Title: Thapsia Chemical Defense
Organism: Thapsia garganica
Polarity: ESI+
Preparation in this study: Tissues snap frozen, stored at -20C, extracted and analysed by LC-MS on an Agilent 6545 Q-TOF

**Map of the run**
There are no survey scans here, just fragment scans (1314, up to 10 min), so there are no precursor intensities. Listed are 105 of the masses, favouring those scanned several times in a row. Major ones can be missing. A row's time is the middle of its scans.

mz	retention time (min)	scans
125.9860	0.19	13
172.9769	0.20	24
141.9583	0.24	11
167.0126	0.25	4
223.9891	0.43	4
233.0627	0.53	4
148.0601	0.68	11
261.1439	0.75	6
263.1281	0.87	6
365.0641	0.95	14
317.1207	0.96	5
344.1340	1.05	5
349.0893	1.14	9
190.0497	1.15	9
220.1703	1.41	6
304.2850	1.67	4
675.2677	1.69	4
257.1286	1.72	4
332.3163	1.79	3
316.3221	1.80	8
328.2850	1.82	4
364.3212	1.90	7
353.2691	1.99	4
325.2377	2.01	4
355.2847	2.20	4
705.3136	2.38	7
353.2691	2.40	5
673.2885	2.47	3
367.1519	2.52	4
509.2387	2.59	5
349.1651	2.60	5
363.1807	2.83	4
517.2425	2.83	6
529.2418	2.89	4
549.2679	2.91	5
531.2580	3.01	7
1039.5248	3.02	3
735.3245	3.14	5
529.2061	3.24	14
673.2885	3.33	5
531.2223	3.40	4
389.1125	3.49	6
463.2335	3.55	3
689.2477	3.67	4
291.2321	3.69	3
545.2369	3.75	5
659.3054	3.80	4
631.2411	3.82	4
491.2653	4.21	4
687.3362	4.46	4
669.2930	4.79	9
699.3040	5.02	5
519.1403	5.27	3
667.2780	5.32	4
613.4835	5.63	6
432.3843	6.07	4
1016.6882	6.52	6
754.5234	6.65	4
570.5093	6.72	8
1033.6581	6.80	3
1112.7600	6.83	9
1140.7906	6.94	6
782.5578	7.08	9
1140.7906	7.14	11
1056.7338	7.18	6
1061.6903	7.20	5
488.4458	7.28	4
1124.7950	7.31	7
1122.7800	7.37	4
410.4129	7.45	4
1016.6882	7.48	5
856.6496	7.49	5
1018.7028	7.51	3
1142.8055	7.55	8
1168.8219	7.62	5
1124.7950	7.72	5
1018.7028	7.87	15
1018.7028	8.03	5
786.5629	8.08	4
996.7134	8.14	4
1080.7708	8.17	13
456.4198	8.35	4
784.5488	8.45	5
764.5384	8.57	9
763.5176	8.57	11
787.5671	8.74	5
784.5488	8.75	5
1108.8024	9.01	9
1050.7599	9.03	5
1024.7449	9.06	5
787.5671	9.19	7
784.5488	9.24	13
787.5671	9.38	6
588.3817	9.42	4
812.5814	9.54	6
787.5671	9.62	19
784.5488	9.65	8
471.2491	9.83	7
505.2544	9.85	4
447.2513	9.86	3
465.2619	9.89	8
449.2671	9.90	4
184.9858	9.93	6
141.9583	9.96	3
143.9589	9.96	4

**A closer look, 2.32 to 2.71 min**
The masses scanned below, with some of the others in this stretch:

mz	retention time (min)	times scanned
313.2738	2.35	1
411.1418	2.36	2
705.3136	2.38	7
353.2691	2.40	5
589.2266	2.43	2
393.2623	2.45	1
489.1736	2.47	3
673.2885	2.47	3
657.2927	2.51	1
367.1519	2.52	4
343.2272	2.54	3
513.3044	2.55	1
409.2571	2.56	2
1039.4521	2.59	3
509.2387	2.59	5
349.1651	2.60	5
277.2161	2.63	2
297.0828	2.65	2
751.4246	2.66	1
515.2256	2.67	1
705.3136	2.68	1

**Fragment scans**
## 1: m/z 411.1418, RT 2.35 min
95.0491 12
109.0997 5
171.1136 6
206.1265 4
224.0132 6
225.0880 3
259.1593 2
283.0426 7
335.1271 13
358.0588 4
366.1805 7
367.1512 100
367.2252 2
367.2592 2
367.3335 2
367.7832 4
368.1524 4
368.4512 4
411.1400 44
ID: The ion is C21H24NaO7+. Estimated probability 0.90.
Fragment ions: m/z 411.1400 precursor; m/z 367.1512 C20H24NaO5+ (CO2 lost); m/z 335.1271 C21H19O4+; m/z 109.0997 C8H13+; m/z 95.0491 C6H7O+

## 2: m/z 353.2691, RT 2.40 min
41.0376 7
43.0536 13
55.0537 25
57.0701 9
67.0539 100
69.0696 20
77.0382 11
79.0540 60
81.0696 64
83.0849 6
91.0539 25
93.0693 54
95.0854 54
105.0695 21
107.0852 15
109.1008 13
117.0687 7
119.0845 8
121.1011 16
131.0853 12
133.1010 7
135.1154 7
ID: The ion is C21H37O4+. Estimated probability 1.00. Class: Fatty Acyls.
Fragment ions: m/z 135.1154 C10H15+; m/z 133.1010 C10H13+; m/z 131.0853 C10H11+; m/z 121.1011 C9H13+; m/z 119.0845 C9H11+; m/z 117.0687 C9H9+; m/z 109.1008 C8H13+; m/z 107.0852 C8H11+; m/z 105.0695 C8H9+; m/z 95.0854 C7H11+; m/z 93.0693 C7H9+; m/z 91.0539 C7H7+; m/z 83.0849 C6H11+; m/z 81.0696 C6H9+; m/z 79.0540 C6H7+; m/z 77.0382 C6H5+; m/z 69.0696 C5H9+; m/z 67.0539 C5H7+; m/z 57.0701 C4H9+; m/z 55.0537 C4H7+; m/z 43.0536 C3H7+; m/z 41.0376 C3H5+

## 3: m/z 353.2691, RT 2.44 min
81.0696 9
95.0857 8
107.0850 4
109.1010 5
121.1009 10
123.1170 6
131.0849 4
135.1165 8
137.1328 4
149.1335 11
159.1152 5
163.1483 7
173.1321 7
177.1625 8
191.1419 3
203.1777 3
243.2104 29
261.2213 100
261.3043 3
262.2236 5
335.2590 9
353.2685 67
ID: The ion is C21H37O4+. Estimated probability 0.99. Class: Fatty Acyls.
Fragment ions: m/z 353.2685 precursor; m/z 335.2590 C21H35O3+ (H2O lost); m/z 261.2213 C18H29O+ (C3H8O3 lost); m/z 243.2104 C18H27+; m/z 177.1625 C13H21+; m/z 173.1321 C13H17+; m/z 163.1483 C12H19+; m/z 159.1152 C12H15+; m/z 135.1165 C10H15+; m/z 131.0849 C10H11+; m/z 123.1170 C9H15+; m/z 121.1009 C9H13+; m/z 109.1010 C8H13+; m/z 95.0857 C7H11+; m/z 81.0696 C6H9+

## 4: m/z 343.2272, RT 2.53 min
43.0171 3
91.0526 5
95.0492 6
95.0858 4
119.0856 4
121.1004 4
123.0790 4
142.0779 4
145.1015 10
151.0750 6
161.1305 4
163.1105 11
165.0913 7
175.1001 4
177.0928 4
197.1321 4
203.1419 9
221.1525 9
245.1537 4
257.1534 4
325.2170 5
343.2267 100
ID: The ion is C22H31O3+. Estimated probability 0.96.
Fragment ions: m/z 343.2267 precursor; m/z 325.2170 C22H29O2+ (H2O lost); m/z 257.1534 C17H21O2+ (C5H10O lost); m/z 245.1537 C16H21O2+ (C6H10O lost); m/z 221.1525 C14H21O2+; m/z 203.1419 C14H19O+; m/z 197.1321 C15H17+; m/z 165.0913 C10H13O2+; m/z 163.1105 C11H15O+; m/z 151.0750 C9H11O2+; m/z 145.1015 C11H13+; m/z 142.0779 C11H10+•; m/z 123.0790 C8H11O+; m/z 121.1004 C9H13+; m/z 119.0856 C9H11+; m/z 95.0858 C7H11+; m/z 95.0492 C6H7O+; m/z 43.0171 C2H3O+

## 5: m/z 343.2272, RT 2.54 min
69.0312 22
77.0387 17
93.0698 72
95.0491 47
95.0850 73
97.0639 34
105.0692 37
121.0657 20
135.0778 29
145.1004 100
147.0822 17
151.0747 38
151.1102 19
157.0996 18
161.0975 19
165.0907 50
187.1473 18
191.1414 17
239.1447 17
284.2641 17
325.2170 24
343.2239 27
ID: C22H31O3+; most likely C22H30O3 as [M+H]+. No structure assigned. Estimated probability 0.72.
Fragment ions: m/z 343.2239 precursor; m/z 325.2170 C22H29O2+ (H2O lost); m/z 191.1414 C13H19O+; m/z 187.1473 C14H19+; m/z 165.0907 C10H13O2+; m/z 157.0996 C12H13+; m/z 151.1102 C10H15O+; m/z 151.0747 C9H11O2+; m/z 145.1004 C11H13+; m/z 105.0692 C8H9+; m/z 97.0639 C6H9O+; m/z 95.0850 C7H11+; m/z 95.0491 C6H7O+; m/z 93.0698 C7H9+; m/z 77.0387 C6H5+
Ranked candidates for C22H30O3 [M+H]+: CC1(C)CC(O)=CC2C1=CCC1C2(C)C(=O)CC2(C)CC(=O)CC12C 7%; CC(=O)C1C(C)CC2C3CCC4=CC(=O)CC(=O)C4(C)C3CCC21C 5%; 6alpha-Methylpregn-4-ene-3,11,20-trione, CC(=O)C1CCC2C3CC(C)C4=CC(=O)CCC4(C)C3C(=O)CC12C 4%; none of these 84%

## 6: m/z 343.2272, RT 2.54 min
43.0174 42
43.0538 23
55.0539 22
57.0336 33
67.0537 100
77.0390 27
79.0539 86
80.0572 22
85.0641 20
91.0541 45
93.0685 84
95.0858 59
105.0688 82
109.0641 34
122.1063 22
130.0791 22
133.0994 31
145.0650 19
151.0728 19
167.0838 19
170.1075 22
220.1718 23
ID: The ion is C22H31O3+. Estimated probability 1.00.
Fragment ions: m/z 170.1075 C13H14+•; m/z 145.0650 C10H9O+; m/z 109.0641 C7H9O+; m/z 105.0688 C8H9+; m/z 95.0858 C7H11+; m/z 93.0685 C7H9+; m/z 91.0541 C7H7+; m/z 85.0641 C5H9O+; m/z 79.0539 C6H7+; m/z 77.0390 C6H5+; m/z 67.0537 C5H7+; m/z 57.0336 C3H5O+; m/z 55.0539 C4H7+; m/z 43.0538 C3H7+; m/z 43.0174 C2H3O+
Ranked candidates for C22H30O3 [M+H]+: 6alpha-Methylpregn-4-ene-3,11,20-trione, CC(=O)C1CCC2C3CC(C)C4=CC(=O)CCC4(C)C3C(=O)CC12C 24%; CCC(=O)C1CCC2C3CCC4=CC(=O)CCC4(C)C3C(=O)CC12C 12%; CC(=O)C1CCC2C3CC(C)C4=CC(=O)CC(=O)C4(C)C3CCC12C 7%; 2alpha-Methylpregn-4-ene-3,11,20-trione, CC(=O)C1CCC2C3CCC4=CC(=O)C(C)CC4(C)C3C(=O)CC12C 4%; CC(=O)C1C(C)CC2C3CCC4=CC(=O)CCC4(C)C34OC4CC21C (in silico) 3%; none of these 50%

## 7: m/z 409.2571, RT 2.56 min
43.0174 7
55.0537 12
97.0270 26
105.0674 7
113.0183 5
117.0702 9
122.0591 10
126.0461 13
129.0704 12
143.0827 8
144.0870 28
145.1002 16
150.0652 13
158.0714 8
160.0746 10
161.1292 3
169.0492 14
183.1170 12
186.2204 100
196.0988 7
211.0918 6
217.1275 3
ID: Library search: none. Formula: undetermined. By mass alone: 145.1002 C11H13+, 129.0704 C10H9+, 117.0702 C9H9+, 55.0537 C4H7+, 43.0174 C2H3O+.

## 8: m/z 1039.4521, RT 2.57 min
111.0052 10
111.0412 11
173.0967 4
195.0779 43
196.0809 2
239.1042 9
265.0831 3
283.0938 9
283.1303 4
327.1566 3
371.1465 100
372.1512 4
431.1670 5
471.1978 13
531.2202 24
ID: Tentative composition C52H72NaO20+. Estimated probability 0.54.
Fragment ions: m/z 195.0779 C12H12NaO+; m/z 173.0967 C12H13O+; m/z 111.0412 C4H8NaO2+; m/z 111.0052 C3H4NaO3+
Ranked candidates for C26H36O10 [2M+Na]+: Nortrilobolide, CC=C(C)C(=O)OC1CC2C(=C1C)C1OC(=O)C(C)(O)C1(O)C(OC(=O)CCC)CC2(C)OC(C)=O 24%; none of these 76%

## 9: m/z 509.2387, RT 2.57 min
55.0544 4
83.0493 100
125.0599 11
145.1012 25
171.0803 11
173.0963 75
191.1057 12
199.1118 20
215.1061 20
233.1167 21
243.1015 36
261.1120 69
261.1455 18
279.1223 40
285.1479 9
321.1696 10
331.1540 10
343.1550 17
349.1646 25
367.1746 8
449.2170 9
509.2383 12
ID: [M+H]+ of C26H36O10; best candidate, uncertain: Nortrilobolide, CC=C(C)C(=O)OC1CC2C(=C1C)C1OC(=O)C(C)(O)C1(O)C(OC(=O)CCC)CC2(C)OC(C)=O. Estimated probability 0.54.
Fragment ions: m/z 509.2383 precursor; m/z 449.2170 C24H33O8+ (C2H4O2 lost); m/z 367.1746 C19H27O7+; m/z 349.1646 C19H25O6+; m/z 343.1550 C20H23O5+; m/z 331.1540 C19H23O5+; m/z 321.1696 C18H25O5+; m/z 285.1479 C18H21O3+; m/z 279.1223 C15H19O5+; m/z 261.1120 C15H17O4+; m/z 243.1015 C15H15O3+; m/z 233.1167 C14H17O3+; m/z 215.1061 C14H15O2+; m/z 199.1118 C14H15O+; m/z 191.1057 C12H15O2+; m/z 173.0963 C12H13O+; m/z 171.0803 C12H11O+; m/z 145.1012 C11H13+; m/z 125.0599 C7H9O2+; m/z 83.0493 C5H7O+; m/z 55.0544 C4H7+
Ranked candidates for C26H36O10 [M+H]+: Nortrilobolide, CC=C(C)C(=O)OC1CC2C(=C1C)C1OC(=O)C(C)(O)C1(O)C(OC(=O)CCC)CC2(C)OC(C)=O 54%; none of these 46%

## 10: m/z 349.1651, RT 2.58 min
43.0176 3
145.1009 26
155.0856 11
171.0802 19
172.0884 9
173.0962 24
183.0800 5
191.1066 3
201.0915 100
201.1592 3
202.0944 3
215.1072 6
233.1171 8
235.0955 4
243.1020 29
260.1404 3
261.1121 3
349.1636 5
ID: Tentative composition C19H25O6+. Estimated probability 0.64.
Fragment ions: m/z 349.1636 precursor; m/z 243.1020 C15H15O3+; m/z 235.0955 C13H15O4+; m/z 233.1171 C14H17O3+; m/z 215.1072 C14H15O2+; m/z 201.0915 C13H13O2+; m/z 183.0800 C13H11O+; m/z 173.0962 C12H13O+; m/z 171.0802 C12H11O+; m/z 155.0856 C12H11+; m/z 145.1009 C11H13+

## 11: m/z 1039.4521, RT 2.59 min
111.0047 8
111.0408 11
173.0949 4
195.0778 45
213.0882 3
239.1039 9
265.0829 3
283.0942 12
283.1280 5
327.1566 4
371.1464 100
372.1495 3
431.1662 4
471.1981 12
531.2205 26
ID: Comes out with scan 9, and together they fit one molecule, C26H36O10, as [M+H]+ there and [2M+Na]+ here. So this ion is probably C52H72NaO20+.
Fragment ions: m/z 283.1280 C16H20NaO3+; m/z 239.1039 C14H16NaO2+; m/z 195.0778 C12H12NaO+; m/z 111.0408 C4H8NaO2+; m/z 111.0047 C3H4NaO3+
Ranked candidates for C26H36O10 [2M+Na]+: Nortrilobolide, CC=C(C)C(=O)OC1CC2C(=C1C)C1OC(=O)C(C)(O)C1(O)C(OC(=O)CCC)CC2(C)OC(C)=O 24%; none of these 76%

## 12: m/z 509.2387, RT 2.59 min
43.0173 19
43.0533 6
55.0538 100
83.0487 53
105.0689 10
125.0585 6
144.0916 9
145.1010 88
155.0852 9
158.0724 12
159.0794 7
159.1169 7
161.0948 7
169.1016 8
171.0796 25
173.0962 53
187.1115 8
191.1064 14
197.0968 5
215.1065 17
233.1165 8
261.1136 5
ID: [M+H]+ of C26H36O10; best candidate, uncertain: Nortrilobolide, CC=C(C)C(=O)OC1CC2C(=C1C)C1OC(=O)C(C)(O)C1(O)C(OC(=O)CCC)CC2(C)OC(C)=O. Estimated probability 0.61.
Fragment ions: m/z 233.1165 C14H17O3+; m/z 215.1065 C14H15O2+; m/z 197.0968 C14H13O+; m/z 191.1064 C12H15O2+; m/z 187.1115 C13H15O+; m/z 173.0962 C12H13O+; m/z 171.0796 C12H11O+; m/z 169.1016 C13H13+; m/z 161.0948 C11H13O+; m/z 159.1169 C12H15+; m/z 159.0794 C11H11O+; m/z 158.0724 C11H10O+•; m/z 155.0852 C12H11+; m/z 145.1010 C11H13+; m/z 125.0585 C7H9O2+; m/z 105.0689 C8H9+; m/z 83.0487 C5H7O+; m/z 55.0538 C4H7+; m/z 43.0533 C3H7+; m/z 43.0173 C2H3O+
Ranked candidates for C26H36O10 [M+H]+: Nortrilobolide, CC=C(C)C(=O)OC1CC2C(=C1C)C1OC(=O)C(C)(O)C1(O)C(OC(=O)CCC)CC2(C)OC(C)=O 61%; none of these 39%

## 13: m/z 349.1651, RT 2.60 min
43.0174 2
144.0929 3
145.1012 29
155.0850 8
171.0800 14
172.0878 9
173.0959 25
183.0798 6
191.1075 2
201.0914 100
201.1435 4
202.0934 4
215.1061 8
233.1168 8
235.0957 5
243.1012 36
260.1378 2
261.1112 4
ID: Tentative composition C19H25O6+. Estimated probability 0.64.
Fragment ions: m/z 243.1012 C15H15O3+; m/z 235.0957 C13H15O4+; m/z 233.1168 C14H17O3+; m/z 215.1061 C14H15O2+; m/z 201.0914 C13H13O2+; m/z 183.0798 C13H11O+; m/z 173.0959 C12H13O+; m/z 171.0800 C12H11O+; m/z 155.0850 C12H11+; m/z 145.1012 C11H13+

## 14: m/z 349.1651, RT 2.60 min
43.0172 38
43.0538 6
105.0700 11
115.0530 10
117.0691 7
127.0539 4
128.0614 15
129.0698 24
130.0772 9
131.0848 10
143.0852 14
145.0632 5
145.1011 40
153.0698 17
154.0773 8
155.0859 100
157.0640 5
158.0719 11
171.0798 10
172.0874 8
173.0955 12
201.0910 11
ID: The ion is C19H25O6+. This scan alone may not settle the call. Estimated probability 0.96.
Fragment ions: m/z 201.0910 C13H13O2+; m/z 173.0955 C12H13O+; m/z 171.0798 C12H11O+; m/z 158.0719 C11H10O+•; m/z 157.0640 C11H9O+; m/z 155.0859 C12H11+; m/z 153.0698 C12H9+; m/z 145.1011 C11H13+; m/z 145.0632 C10H9O+; m/z 143.0852 C11H11+; m/z 131.0848 C10H11+; m/z 129.0698 C10H9+; m/z 128.0614 C10H8+•; m/z 127.0539 C10H7+; m/z 117.0691 C9H9+; m/z 115.0530 C9H7+; m/z 105.0700 C8H9+; m/z 43.0538 C3H7+; m/z 43.0172 C2H3O+

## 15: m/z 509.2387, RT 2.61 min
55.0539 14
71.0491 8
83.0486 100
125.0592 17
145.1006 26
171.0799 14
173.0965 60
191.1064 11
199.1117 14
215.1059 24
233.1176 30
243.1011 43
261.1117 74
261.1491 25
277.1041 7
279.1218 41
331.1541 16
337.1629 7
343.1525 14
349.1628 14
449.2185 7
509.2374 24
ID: [M+H]+ of C26H36O10; best candidate, uncertain: Nortrilobolide, CC=C(C)C(=O)OC1CC2C(=C1C)C1OC(=O)C(C)(O)C1(O)C(OC(=O)CCC)CC2(C)OC(C)=O. Estimated probability 0.54.
Fragment ions: m/z 509.2374 precursor; m/z 449.2185 C24H33O8+ (C2H4O2 lost); m/z 349.1628 C19H25O6+; m/z 343.1525 C20H23O5+; m/z 337.1629 C18H25O6+; m/z 331.1541 C19H23O5+; m/z 279.1218 C15H19O5+; m/z 261.1491 C16H21O3+; m/z 261.1117 C15H17O4+; m/z 243.1011 C15H15O3+; m/z 233.1176 C14H17O3+; m/z 215.1059 C14H15O2+; m/z 199.1117 C14H15O+; m/z 191.1064 C12H15O2+; m/z 173.0965 C12H13O+; m/z 171.0799 C12H11O+; m/z 145.1006 C11H13+; m/z 125.0592 C7H9O2+; m/z 83.0486 C5H7O+; m/z 71.0491 C4H7O+; m/z 55.0539 C4H7+
Ranked candidates for C26H36O10 [M+H]+: Nortrilobolide, CC=C(C)C(=O)OC1CC2C(=C1C)C1OC(=O)C(C)(O)C1(O)C(OC(=O)CCC)CC2(C)OC(C)=O 54%; none of these 46%

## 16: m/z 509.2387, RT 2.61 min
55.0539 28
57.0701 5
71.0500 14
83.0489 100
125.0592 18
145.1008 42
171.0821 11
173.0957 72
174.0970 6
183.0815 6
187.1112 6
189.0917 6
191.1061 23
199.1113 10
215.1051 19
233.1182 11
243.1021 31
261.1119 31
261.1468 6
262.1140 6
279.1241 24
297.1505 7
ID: Formula C26H36O10, ion [M+H]+. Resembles Nortrilobolide (CC=C(C)C(=O)OC1CC2C(=C1C)C1OC(=O)C(C)(O)C1(O)C(OC(=O)CCC)CC2(C)OC(C)=O) but not peak for peak; possibly an isomer. Compound class: Organic acids and derivatives / Carboxylic acids and derivatives.
Fragment ions: m/z 261.1119 C15H17O4+; m/z 243.1021 C15H15O3+; m/z 233.1182 C14H17O3+; m/z 215.1051 C14H15O2+; m/z 199.1113 C14H15O+; m/z 191.1061 C12H15O2+; m/z 189.0917 C12H13O2+; m/z 187.1112 C13H15O+; m/z 173.0957 C12H13O+; m/z 145.1008 C11H13+; m/z 125.0592 C7H9O2+; m/z 83.0489 C5H7O+

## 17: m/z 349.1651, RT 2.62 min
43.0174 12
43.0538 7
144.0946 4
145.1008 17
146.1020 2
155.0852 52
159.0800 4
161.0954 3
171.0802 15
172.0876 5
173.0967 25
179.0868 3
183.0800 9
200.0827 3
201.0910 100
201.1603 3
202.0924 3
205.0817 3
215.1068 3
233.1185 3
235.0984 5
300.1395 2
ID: Tentative composition C19H25O6+. Estimated probability 0.64.
Fragment ions: m/z 201.0910 C13H13O2+; m/z 183.0800 C13H11O+; m/z 173.0967 C12H13O+; m/z 171.0802 C12H11O+; m/z 155.0852 C12H11+; m/z 145.1008 C11H13+; m/z 43.0538 C3H7+; m/z 43.0174 C2H3O+

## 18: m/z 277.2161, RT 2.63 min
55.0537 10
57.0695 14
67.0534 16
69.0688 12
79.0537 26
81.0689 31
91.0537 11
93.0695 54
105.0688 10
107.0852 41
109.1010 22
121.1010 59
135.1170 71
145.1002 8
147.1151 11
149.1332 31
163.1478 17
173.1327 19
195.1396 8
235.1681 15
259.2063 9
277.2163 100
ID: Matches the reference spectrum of FA 18:3;O: C18H30O3, ion [M+H-H2O]+. Only the carbons, unsaturation and extra oxygens of the chain are known. Compound class: fatty acid.
Fragment ions: m/z 277.2163 precursor; m/z 235.1681 C15H23O2+ (C3H6 lost); m/z 173.1327 C13H17+; m/z 163.1478 C12H19+; m/z 149.1332 C11H17+; m/z 145.1002 C11H13+; m/z 135.1170 C10H15+; m/z 121.1010 C9H13+; m/z 109.1010 C8H13+; m/z 107.0852 C8H11+; m/z 105.0688 C8H9+; m/z 93.0695 C7H9+; m/z 91.0537 C7H7+; m/z 81.0689 C6H9+; m/z 79.0537 C6H7+; m/z 69.0688 C5H9+; m/z 67.0534 C5H7+; m/z 57.0695 C4H9+; m/z 55.0537 C4H7+

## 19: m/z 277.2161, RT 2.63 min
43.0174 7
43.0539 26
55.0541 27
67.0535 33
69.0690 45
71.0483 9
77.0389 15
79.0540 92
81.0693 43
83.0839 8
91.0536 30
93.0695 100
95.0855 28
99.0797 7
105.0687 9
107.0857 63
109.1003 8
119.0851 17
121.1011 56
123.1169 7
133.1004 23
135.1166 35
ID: The ion is C18H29O2+. Estimated probability 1.00. Class: Fatty Acyls.
Fragment ions: m/z 135.1166 C10H15+; m/z 133.1004 C10H13+; m/z 123.1169 C9H15+; m/z 121.1011 C9H13+; m/z 119.0851 C9H11+; m/z 109.1003 C8H13+; m/z 107.0857 C8H11+; m/z 105.0687 C8H9+; m/z 99.0797 C6H11O+; m/z 95.0855 C7H11+; m/z 93.0695 C7H9+; m/z 91.0536 C7H7+; m/z 81.0693 C6H9+; m/z 79.0540 C6H7+; m/z 77.0389 C6H5+; m/z 71.0483 C4H7O+; m/z 69.0690 C5H9+; m/z 67.0535 C5H7+; m/z 55.0541 C4H7+; m/z 43.0539 C3H7+; m/z 43.0174 C2H3O+

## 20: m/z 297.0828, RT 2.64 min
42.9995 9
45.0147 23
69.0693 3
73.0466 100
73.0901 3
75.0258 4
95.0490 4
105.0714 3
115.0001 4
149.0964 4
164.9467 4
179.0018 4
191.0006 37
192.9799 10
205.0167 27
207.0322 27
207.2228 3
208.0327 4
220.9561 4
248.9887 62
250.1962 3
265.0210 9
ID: Likely siloxane background ion. Estimated probability 0.95.

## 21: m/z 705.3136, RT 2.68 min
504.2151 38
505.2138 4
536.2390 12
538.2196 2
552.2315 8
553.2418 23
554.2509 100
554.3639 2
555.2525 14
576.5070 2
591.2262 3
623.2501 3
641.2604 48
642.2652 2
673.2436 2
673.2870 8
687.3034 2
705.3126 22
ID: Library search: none. Ranked ion formulas (unconfirmed): C38H49N4O5S2+, score 0.22.

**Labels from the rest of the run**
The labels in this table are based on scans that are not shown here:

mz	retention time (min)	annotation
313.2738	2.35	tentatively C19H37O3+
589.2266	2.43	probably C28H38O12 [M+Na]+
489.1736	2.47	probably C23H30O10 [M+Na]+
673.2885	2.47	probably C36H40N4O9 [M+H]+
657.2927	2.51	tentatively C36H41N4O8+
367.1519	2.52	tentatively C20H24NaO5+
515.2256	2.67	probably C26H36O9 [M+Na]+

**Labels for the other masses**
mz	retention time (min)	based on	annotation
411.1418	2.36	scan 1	C21H24NaO7+
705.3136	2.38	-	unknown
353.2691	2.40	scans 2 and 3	C21H37O4+
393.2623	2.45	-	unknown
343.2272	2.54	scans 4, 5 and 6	probably C22H30O3 [M+H]+
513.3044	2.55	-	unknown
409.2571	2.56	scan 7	unknown
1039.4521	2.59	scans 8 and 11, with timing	probably [2M+Na]+ of the molecule that gives 509.2387 (tentatively Nortrilobolide)
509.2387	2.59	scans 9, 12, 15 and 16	tentatively Nortrilobolide, C26H36O10 [M+H]+
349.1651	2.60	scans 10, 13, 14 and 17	tentatively C19H25O6+
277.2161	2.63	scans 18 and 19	putatively FA 18:3;O, C18H30O3 [M+H-H2O]+
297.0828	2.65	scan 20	probably a siloxane background ion
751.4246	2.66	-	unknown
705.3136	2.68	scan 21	unknown

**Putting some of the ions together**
- At 2.59 min, 2 masses probably come from one molecule, tentatively Nortrilobolide (C26H36O10): 509.2387 [M+H]+ and 1039.4521 [2M+Na]+.